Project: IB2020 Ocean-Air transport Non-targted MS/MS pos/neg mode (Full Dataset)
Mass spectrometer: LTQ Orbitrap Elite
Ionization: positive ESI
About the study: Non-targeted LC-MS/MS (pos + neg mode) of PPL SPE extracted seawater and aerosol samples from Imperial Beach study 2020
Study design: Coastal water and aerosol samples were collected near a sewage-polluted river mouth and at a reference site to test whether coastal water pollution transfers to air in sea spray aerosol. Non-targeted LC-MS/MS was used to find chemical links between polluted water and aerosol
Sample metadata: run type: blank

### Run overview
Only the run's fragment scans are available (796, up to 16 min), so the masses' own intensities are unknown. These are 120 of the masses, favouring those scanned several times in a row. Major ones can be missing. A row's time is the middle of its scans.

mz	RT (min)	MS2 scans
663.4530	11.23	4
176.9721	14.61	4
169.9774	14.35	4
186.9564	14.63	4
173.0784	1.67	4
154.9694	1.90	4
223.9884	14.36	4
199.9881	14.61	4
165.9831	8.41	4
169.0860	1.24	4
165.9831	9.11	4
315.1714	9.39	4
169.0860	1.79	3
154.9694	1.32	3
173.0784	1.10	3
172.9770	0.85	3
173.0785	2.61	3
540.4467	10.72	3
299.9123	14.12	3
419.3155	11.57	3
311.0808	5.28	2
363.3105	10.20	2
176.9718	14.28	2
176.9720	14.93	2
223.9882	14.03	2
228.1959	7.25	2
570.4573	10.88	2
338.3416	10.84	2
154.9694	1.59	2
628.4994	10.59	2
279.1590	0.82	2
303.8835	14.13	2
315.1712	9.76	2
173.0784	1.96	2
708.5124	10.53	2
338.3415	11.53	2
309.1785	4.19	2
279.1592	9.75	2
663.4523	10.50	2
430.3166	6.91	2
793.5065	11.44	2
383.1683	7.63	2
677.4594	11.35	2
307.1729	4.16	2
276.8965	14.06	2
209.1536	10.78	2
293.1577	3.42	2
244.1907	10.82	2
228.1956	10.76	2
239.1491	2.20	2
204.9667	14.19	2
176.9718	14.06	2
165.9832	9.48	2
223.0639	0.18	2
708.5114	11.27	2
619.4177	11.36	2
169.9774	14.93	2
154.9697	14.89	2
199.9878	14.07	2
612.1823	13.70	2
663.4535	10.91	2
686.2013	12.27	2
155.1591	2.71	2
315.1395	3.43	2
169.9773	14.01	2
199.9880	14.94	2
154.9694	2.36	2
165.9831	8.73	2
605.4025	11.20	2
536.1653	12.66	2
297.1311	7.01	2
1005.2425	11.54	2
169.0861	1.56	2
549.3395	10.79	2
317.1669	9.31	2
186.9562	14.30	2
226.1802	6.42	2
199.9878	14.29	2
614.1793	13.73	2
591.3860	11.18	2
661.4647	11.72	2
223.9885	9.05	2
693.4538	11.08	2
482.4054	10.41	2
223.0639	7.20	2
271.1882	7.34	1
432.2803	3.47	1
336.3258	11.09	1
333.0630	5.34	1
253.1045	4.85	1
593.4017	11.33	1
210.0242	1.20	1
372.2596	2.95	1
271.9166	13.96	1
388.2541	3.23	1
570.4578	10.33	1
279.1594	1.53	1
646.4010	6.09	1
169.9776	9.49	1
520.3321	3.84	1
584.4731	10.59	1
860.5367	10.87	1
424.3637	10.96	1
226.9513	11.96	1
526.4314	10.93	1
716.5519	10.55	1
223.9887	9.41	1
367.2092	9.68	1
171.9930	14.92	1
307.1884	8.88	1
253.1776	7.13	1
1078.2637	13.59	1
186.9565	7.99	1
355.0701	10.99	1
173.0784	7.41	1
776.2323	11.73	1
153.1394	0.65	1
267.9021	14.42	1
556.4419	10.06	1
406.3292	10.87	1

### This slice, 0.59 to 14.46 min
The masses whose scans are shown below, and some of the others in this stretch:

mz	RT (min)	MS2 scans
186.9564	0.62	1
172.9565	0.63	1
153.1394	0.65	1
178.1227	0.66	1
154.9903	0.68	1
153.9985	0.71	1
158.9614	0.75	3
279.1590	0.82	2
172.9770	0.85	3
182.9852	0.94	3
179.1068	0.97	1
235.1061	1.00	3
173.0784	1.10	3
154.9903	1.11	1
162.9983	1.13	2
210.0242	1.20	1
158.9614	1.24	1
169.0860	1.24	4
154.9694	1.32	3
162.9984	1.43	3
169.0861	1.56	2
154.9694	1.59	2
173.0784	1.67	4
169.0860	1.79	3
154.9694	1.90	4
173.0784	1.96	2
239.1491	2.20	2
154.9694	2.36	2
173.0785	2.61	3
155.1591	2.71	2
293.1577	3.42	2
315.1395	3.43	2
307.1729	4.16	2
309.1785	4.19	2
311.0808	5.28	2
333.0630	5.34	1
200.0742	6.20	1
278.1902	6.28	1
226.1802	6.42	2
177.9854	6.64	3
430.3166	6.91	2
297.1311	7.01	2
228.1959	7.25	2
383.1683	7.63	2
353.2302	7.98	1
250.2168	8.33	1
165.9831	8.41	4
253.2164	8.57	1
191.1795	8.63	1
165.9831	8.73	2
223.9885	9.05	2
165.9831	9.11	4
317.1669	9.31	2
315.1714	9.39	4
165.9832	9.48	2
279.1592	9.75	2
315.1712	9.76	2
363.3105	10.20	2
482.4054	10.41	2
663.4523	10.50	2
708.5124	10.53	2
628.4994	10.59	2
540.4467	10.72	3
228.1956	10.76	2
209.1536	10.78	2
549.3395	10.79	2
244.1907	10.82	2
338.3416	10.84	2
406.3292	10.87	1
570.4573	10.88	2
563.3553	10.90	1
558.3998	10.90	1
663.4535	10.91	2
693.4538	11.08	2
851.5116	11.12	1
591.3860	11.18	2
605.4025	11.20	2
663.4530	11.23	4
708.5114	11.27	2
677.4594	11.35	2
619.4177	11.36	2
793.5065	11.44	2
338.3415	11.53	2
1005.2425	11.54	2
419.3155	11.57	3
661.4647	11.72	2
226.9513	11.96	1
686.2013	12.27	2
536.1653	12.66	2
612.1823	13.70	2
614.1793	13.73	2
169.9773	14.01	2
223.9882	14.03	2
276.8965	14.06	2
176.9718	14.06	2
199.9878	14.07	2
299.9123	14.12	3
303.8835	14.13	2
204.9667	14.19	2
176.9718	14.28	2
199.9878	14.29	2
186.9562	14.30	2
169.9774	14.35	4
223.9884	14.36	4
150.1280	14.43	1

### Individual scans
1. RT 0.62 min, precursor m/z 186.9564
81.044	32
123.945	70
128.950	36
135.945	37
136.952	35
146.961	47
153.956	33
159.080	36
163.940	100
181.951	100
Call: Reads as inorganic or metal-containing ion.

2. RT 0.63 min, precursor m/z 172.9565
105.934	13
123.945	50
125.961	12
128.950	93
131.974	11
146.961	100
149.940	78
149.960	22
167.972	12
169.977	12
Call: Reads as inorganic or metal-containing ion.

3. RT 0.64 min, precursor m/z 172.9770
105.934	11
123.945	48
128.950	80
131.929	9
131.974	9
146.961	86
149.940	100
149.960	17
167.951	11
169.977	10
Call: Reads as inorganic or metal-containing ion.

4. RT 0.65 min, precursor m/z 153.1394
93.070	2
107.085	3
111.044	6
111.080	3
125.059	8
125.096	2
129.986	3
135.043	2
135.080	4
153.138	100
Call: By mass alone: 107.085 C8H11+, 93.070 C7H9+.

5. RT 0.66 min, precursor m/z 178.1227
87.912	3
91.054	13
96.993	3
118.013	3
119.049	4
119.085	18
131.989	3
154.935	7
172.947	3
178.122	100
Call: The ion is C11H16NO+.
Peak formulas, by exact mass: 178.122: C11H16NO+ precursor | 119.085: C9H11+ loss of C2H5NO | 119.049: C8H7O+ loss of C3H9N | 91.054: C7H7+ loss of C4H9NO

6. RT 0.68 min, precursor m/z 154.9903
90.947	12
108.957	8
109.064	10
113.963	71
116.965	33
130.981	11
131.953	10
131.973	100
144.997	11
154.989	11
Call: Reads as inorganic or metal-containing ion.

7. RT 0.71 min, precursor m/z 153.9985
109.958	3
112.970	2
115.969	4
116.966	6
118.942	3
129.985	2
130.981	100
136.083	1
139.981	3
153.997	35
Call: Reads as inorganic or metal-containing ion.

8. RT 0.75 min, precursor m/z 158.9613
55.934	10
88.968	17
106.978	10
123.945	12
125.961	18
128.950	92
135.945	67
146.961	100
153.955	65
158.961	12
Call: Reads as salt cluster ion.

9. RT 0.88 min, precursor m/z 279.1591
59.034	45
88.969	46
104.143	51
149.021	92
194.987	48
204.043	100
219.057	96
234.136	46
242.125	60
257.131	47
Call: The ion is C16H23O4+. This scan alone may not settle the call.

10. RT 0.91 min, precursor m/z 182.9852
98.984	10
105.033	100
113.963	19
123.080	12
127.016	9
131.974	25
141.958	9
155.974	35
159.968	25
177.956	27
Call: Reads as inorganic or metal-containing ion.

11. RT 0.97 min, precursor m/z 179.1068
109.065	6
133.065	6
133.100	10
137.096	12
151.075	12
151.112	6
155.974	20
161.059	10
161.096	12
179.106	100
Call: The ion is C11H15O2+.
Peak formulas, by exact mass: 179.106: C11H15O2+ precursor | 161.096: C11H13O+ loss of H2O | 151.112: C10H15O+ loss of CO | 151.075: C9H11O2+ loss of C2H4 | 137.096: C9H13O+ loss of C2H2O | 133.100: C10H13+ loss of CH2O2 | 133.065: C9H9O+ loss of C2H6O | 109.065: C7H9O+ loss of C4H6O

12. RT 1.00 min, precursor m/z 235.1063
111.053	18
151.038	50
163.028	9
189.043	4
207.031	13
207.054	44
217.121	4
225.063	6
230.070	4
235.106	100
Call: Ion formula probably C12H15N2O3+. This scan alone may not settle the call.

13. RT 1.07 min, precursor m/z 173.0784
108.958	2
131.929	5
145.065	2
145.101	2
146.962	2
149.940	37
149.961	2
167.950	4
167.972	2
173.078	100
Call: Ion formula probably C6H14NaO4+.

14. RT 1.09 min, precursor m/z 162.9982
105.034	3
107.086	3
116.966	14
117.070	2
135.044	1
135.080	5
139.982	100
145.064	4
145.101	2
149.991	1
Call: Reads as inorganic or metal-containing ion.

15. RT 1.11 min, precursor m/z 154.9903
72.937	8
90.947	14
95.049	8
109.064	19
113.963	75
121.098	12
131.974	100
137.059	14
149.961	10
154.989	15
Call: Reads as inorganic or metal-containing ion.

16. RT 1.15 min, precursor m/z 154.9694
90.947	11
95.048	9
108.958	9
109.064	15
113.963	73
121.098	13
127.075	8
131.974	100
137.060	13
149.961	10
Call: Reads as inorganic or metal-containing ion.

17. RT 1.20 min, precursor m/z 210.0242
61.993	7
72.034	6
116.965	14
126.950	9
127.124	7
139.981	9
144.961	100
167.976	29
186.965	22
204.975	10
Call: Reads as inorganic or metal-containing ion.

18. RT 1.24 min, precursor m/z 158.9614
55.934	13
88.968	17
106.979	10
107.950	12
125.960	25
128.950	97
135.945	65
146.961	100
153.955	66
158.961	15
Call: Reads as salt cluster ion.

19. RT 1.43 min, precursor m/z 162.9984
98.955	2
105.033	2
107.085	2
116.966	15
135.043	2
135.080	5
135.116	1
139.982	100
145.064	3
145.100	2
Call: Reads as inorganic or metal-containing ion.

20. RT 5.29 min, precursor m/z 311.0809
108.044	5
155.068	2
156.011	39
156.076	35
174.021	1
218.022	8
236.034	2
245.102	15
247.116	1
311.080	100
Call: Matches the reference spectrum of Sulfadimethoxine. Formula C12H14N4O4S, ion [M+H]+, structure c1(OC)nc(NS(=O)(=O)c2ccc(N)cc2)cc(OC)n1. (Benzenoids / Benzene and substituted derivatives).
Peak formulas, by exact mass: 311.080: C12H15N4O4S+ precursor | 245.102: C12H13N4O2+ loss of H2O2S | 218.022: C6H8N3O4S+ from *S(=O)(=O)Nc1cc(OC)nc(OC)n1 | 156.076: C6H10N3O2+ from *Nc1cc(OC)nc(OC)n1 | 156.011: C6H6NO2S+ from *S(=O)(=O)c1ccc(N)cc1 | 108.044: C6H6NO+

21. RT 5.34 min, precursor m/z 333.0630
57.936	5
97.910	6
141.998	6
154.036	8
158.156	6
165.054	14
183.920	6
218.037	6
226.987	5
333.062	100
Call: Appears at about the same time as scan 20, and the two masses fit one molecule, C12H14N4O4S, as [M+H]+ there and [M+Na]+ here. [M+Na]+ of C12H14N4O4S, probably Sulfadimethoxine, COc1cc(NS(=O)(=O)c2ccc(N)cc2)nc(OC)n1. Class: Benzene and substituted derivatives. Another ion of the same compound would help confirm this.
Peak formulas, by exact mass: 333.062: C12H14N4NaO4S+ precursor | 165.054: C9H9O3+ loss of C3H5N4NaOS | 154.036: C7H5N3Na+ loss of C5H9NO4S

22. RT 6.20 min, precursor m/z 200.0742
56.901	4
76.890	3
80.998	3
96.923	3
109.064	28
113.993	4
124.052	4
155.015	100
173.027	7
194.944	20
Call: The ion is C9H14NO2S+. Class: Benzene and substituted derivatives. This scan alone may not settle the call.
Peak formulas, by exact mass: 155.015: C7H7O2S+ loss of C2H7N | 109.064: C7H9O+ loss of C2H5NOS

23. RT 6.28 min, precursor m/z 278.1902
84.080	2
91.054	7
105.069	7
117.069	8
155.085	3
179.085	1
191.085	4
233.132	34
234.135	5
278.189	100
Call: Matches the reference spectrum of Amitriptyline. Formula C20H23N, ion [M+H]+, structure C1Cc2ccccc2C(=CCCN(C)C)c2ccccc21. Belongs to Benzenoids > Dibenzocycloheptenes.
Peak formulas, by exact mass: 278.189: C20H24N+ precursor | 233.132: C18H17+ loss of C2H7N | 191.085: C15H11+ loss of C5H13N | 179.085: C14H11+ loss of C6H13N | 155.085: C12H11+ loss of C8H13N | 117.069: C9H9+ loss of C11H15N | 105.069: C8H9+ loss of C12H15N | 91.054: C7H7+ benzyl/tropylium | 84.080: C5H10N+ loss of C15H14

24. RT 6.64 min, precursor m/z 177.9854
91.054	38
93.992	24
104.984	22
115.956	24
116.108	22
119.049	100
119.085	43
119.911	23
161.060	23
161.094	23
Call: No annotation.

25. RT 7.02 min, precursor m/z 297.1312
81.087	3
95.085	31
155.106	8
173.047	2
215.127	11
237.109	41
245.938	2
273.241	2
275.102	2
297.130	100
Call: Likely formula C13H22O6 ([M+Na]+, ion C13H22NaO6+). Class: Carboxylic acids and derivatives.
Chance of each structure for C13H22O6 [M+Na]+: 4,7-diacetyloxyheptyl acetate, CC(=O)OCCCC(CCCOC(C)=O)OC(C)=O (0.04) | 2,2-bis(acetyloxymethyl)pentyl acetate, CCCC(COC(C)=O)(COC(C)=O)COC(C)=O (0.04) | (3,5-diacetyloxy-2,4-dimethylpentyl) acetate, CC(=O)OCC(C)C(OC(C)=O)C(C)COC(C)=O (0.04) | CCCCC(OC(C)=O)C(COC(C)=O)OC(C)=O (in silico) (0.03) | none of these (0.85)
Peak formulas, by exact mass: 297.130: C13H22NaO6+ precursor | 237.109: C11H18NaO4+ loss of C2H4O2 | 215.127: C11H19O4+ loss of C2H3NaO2 | 155.106: C9H15O2+ loss of C4H7NaO4 | 95.085: C7H11+

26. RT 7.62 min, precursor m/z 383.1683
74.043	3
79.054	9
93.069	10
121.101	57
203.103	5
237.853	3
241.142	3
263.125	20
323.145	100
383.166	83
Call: Likely formula C17H28O8 ([M+Na]+, ion C17H28NaO8+). Class: Carboxylic acids and derivatives.
Chance of each structure for C17H28O8 [M+Na]+: [5-acetyloxy-3,3-bis(2-acetyloxyethyl)pentyl] acetate, CC(=O)OCCC(CCOC(C)=O)(CCOC(C)=O)CCOC(C)=O (0.24) | 4,6,8-triacetyloxynonan-2-yl acetate, CC(=O)OC(C)CC(CC(CC(C)OC(C)=O)OC(C)=O)OC(C)=O (0.17) | [(2R,3R,4R,5S)-3,4,5-triacetyloxynonan-2-yl] acetate, CCCCC(OC(C)=O)C(OC(C)=O)C(OC(C)=O)C(C)OC(C)=O (0.06) | [(2S,3S,4R)-2,3,4-triacetyloxynonyl] acetate, CCCCCC(OC(C)=O)C(OC(C)=O)C(COC(C)=O)OC(C)=O (0.04) | none of these (0.49)
Peak formulas, by exact mass: 383.166: C17H28NaO8+ precursor | 323.145: C15H24NaO6+ loss of C2H4O2 | 203.103: C11H16NaO2+ loss of C6H12O6 | 121.101: C9H13+ | 93.069: C7H9+ | 79.054: C6H7+

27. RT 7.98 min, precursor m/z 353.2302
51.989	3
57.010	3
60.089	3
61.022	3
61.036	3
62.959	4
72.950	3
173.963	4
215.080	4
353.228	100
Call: Ion formula probably C20H33O5+. Another ion of the same compound would help confirm this.

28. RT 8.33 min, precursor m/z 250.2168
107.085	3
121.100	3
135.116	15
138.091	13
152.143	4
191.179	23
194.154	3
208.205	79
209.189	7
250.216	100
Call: The ion is C16H28NO+.
Peak formulas, by exact mass: 250.216: C16H28NO+ precursor | 209.189: C14H25O+ loss of C2H3N | 208.205: C14H26N+ loss of C2H2O | 194.154: C12H20NO+ loss of C4H8 | 191.179: C14H23+ loss of C2H5NO | 152.143: C10H18N+ loss of C6H10O | 138.091: C8H12NO+ loss of C8H16 | 135.116: C10H15+ loss of C6H13NO

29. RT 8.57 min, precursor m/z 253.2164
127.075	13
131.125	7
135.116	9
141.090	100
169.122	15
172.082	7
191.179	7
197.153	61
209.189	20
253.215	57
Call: The ion is C16H29O2+.
Peak formulas, by exact mass: 253.215: C16H29O2+ precursor | 209.189: C14H25O+ loss of C2H4O | 197.153: C12H21O2+ loss of C4H8 | 191.179: C14H23+ loss of C2H6O2 | 169.122: C10H17O2+ loss of C6H12 | 141.090: C8H13O2+ loss of C8H16 | 135.116: C10H15+ loss of C6H14O2 | 127.075: C7H11O2+ loss of C9H18

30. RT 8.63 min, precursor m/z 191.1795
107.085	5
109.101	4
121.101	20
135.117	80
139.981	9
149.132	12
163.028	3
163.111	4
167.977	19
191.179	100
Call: The ion is C14H23+. This scan alone may not settle the call.
Peak formulas, by exact mass: 191.179: C14H23+ precursor | 149.132: C11H17+ loss of C3H6 | 135.117: C10H15+ loss of C4H8 | 121.101: C9H13+ loss of C5H10 | 109.101: C8H13+ loss of C6H10 | 107.085: C8H11+ loss of C6H12

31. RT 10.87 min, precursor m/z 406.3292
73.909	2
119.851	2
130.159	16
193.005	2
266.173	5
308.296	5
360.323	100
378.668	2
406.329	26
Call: Ion formula probably C25H44NO3+.
Chance of each structure for C25H43NO3 [M+H]+: 2-(1-methyl-4-octadecanoylpyrrol-2-yl)acetic acid, CCCCCCCCCCCCCCCCCC(=O)c1cc(CC(=O)O)n(C)c1 (0.11) | 2-(hexadecylamino)-3-(4-hydroxyphenyl)propanoic acid, CCCCCCCCCCCCCCCCNC(Cc1ccc(O)cc1)C(=O)O (0.05) | none of these (0.84)
Peak formulas, by exact mass: 406.329: C25H44NO3+ precursor | 360.323: C24H42NO+ loss of CH2O2 | 308.296: C20H38NO+ loss of C5H6O2 | 266.173: C15H24NO3+ loss of C10H20 | 130.159: C8H20N+

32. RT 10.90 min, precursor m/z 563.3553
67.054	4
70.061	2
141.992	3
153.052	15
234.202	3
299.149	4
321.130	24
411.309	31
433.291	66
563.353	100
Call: Likely formula C30H52O8 ([M+Na]+, ion C30H52NaO8+). Class: Glycerolipids.
Peak formulas, by exact mass: 563.353: C30H52NaO8+ precursor | 321.130: C15H22NaO6+ | 299.149: C15H23O6+ | 153.052: C6H10NaO3+ | 67.054: C5H7+

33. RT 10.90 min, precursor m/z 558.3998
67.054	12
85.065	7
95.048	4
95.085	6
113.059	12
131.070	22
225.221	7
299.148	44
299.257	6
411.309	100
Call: Comes out with scan 32, and the two masses fit one molecule, C30H52O8, as [M+Na]+ there and [M+NH4]+ here. The ion is then C30H56NO8+.
Peak formulas, by exact mass: 411.309: C24H43O5+ loss of C6H13NO3 | 299.257: C18H35O3+ | 299.148: C15H23O6+ | 225.221: C15H29O+ | 131.070: C6H11O3+ | 113.059: C6H9O2+ | 95.085: C7H11+ | 85.065: C5H9O+ | 67.054: C5H7+

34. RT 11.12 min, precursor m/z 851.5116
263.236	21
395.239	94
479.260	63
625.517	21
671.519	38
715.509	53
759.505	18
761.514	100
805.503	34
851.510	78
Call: Ion formula probably C44H76NaO14+.
Peak formulas, by exact mass: 851.510: C44H76NaO14+ precursor | 805.503: C43H74NaO12+ loss of CH2O2 | 759.505: C44H71O10+ | 263.236: C18H31O+

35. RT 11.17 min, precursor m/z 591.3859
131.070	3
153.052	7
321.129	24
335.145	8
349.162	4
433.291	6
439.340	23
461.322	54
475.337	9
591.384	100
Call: Ion formula probably C32H56NaO8+.
Peak formulas, by exact mass: 591.384: C32H56NaO8+ precursor | 349.162: C17H26NaO6+ | 335.145: C16H24NaO6+ | 321.129: C15H22NaO6+ | 153.052: C6H10NaO3+ | 131.070: C6H11O3+

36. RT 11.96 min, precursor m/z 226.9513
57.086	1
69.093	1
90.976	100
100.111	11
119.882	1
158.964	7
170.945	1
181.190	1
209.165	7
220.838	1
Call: Reads as salt cluster ion.

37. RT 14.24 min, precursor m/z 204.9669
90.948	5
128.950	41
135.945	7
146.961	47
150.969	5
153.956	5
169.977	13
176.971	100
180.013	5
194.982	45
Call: Reads as inorganic or metal-containing ion.

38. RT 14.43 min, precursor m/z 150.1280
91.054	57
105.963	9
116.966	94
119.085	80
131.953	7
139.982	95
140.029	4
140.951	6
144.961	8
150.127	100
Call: The ion is C10H16N+.

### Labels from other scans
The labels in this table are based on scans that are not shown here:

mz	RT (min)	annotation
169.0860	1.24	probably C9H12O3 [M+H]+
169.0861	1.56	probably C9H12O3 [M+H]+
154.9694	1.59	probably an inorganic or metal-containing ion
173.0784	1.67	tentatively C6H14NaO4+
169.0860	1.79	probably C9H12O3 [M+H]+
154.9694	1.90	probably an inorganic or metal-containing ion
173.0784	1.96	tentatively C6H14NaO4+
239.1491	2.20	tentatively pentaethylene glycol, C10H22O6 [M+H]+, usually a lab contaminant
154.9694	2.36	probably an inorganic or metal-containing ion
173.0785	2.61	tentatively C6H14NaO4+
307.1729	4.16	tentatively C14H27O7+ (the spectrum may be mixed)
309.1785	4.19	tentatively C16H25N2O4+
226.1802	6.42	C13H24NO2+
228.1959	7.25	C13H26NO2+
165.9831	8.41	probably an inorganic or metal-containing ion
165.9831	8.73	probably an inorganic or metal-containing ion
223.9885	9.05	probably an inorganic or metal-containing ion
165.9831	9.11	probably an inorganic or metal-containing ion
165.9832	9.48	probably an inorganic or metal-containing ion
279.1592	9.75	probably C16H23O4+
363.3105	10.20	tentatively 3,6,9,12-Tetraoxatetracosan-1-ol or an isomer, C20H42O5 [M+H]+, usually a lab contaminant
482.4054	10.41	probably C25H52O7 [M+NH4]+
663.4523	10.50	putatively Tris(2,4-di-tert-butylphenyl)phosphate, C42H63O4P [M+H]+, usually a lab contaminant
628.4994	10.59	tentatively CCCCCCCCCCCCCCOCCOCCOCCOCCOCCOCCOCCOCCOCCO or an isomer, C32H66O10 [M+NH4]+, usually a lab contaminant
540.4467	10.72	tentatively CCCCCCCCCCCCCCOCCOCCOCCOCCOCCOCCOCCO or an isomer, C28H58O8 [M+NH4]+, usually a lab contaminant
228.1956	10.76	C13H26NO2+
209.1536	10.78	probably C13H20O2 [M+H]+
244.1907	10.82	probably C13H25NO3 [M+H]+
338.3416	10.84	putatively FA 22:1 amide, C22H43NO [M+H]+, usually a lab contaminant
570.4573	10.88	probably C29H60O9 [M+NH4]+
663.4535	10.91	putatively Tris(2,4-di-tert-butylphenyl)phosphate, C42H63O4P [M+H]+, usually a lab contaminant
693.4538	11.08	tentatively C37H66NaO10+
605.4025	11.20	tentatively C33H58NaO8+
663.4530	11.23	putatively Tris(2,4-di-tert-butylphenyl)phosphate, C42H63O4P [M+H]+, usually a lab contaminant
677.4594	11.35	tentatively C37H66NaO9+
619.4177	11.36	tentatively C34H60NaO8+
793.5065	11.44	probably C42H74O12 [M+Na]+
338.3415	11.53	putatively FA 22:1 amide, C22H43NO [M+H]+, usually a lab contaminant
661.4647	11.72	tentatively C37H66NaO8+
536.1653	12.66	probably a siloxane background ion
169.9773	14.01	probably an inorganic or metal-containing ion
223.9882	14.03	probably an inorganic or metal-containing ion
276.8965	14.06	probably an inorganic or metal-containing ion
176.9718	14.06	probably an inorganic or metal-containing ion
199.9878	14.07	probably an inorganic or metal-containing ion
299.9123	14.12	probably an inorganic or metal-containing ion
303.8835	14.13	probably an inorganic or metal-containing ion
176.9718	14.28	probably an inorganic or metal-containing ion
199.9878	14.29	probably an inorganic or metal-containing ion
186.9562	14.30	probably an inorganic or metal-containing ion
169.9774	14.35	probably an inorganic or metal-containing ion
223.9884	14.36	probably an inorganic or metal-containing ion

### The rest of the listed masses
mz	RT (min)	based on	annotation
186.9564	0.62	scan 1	probably an inorganic or metal-containing ion
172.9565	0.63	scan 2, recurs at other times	probably an inorganic or metal-containing ion (perhaps background, or a peak's tail)
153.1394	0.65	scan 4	not assigned
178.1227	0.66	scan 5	C11H16NO+
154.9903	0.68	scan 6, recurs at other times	probably an inorganic or metal-containing ion (perhaps background, or a peak's tail)
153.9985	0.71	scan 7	probably an inorganic or metal-containing ion
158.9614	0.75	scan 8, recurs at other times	probably a salt cluster ion (perhaps background, or a peak's tail)
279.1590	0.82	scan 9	probably C16H23O4+
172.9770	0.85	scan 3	probably an inorganic or metal-containing ion
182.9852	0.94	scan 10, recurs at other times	probably an inorganic or metal-containing ion (perhaps background, or a peak's tail)
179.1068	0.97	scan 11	C11H15O2+
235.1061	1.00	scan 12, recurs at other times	tentatively C12H15N2O3+ (perhaps background, or a peak's tail)
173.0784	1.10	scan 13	tentatively C6H14NaO4+
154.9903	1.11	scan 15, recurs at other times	probably an inorganic or metal-containing ion (perhaps background, or a peak's tail)
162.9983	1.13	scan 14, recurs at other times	probably an inorganic or metal-containing ion (perhaps background, or a peak's tail)
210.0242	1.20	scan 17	probably an inorganic or metal-containing ion
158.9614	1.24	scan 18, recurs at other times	probably a salt cluster ion (perhaps background, or a peak's tail)
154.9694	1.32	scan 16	probably an inorganic or metal-containing ion
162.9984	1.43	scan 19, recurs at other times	probably an inorganic or metal-containing ion (perhaps background, or a peak's tail)
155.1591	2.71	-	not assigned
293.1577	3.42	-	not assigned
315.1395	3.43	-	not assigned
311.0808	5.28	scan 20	putatively Sulfadimethoxine, C12H14N4O4S [M+H]+, often an added standard
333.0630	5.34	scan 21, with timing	probably [M+Na]+ of the molecule that gives 311.0808 (putatively Sulfadimethoxine), often an added standard
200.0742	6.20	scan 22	probably C9H14NO2S+
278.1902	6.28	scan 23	putatively Amitriptyline, C20H23N [M+H]+
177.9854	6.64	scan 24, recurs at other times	not assigned (perhaps background, or a peak's tail)
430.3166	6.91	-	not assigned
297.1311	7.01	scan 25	probably C13H22O6 [M+Na]+
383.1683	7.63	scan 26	probably C17H28O8 [M+Na]+
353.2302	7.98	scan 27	tentatively C20H33O5+
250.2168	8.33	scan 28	C16H28NO+
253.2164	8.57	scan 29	C16H29O2+
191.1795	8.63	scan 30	probably C14H23+
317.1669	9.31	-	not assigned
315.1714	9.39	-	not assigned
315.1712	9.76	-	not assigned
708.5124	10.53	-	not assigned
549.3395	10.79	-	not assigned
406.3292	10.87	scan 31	tentatively C25H44NO3+
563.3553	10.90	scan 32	probably C30H52O8 [M+Na]+
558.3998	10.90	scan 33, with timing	probably [M+NH4]+ of the molecule that gives 563.3553 (C30H52O8)
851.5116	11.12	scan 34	tentatively C44H76NaO14+
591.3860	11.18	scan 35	tentatively C32H56NaO8+
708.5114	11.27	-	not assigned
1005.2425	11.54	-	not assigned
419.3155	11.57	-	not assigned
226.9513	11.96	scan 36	probably a salt cluster ion
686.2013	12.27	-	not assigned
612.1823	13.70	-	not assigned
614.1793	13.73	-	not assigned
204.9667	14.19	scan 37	probably an inorganic or metal-containing ion
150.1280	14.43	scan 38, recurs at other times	probably C10H16N+ (perhaps background, or a peak's tail)

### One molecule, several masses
- At 5.28 min, 2 masses probably come from one molecule, putatively Sulfadimethoxine (C12H14N4O4S), often an added standard: 311.0808 [M+H]+ and 333.0630 [M+Na]+.
- At 10.90 min, 2 masses probably come from one molecule, C30H52O8: 563.3553 [M+Na]+ and 558.3998 [M+NH4]+.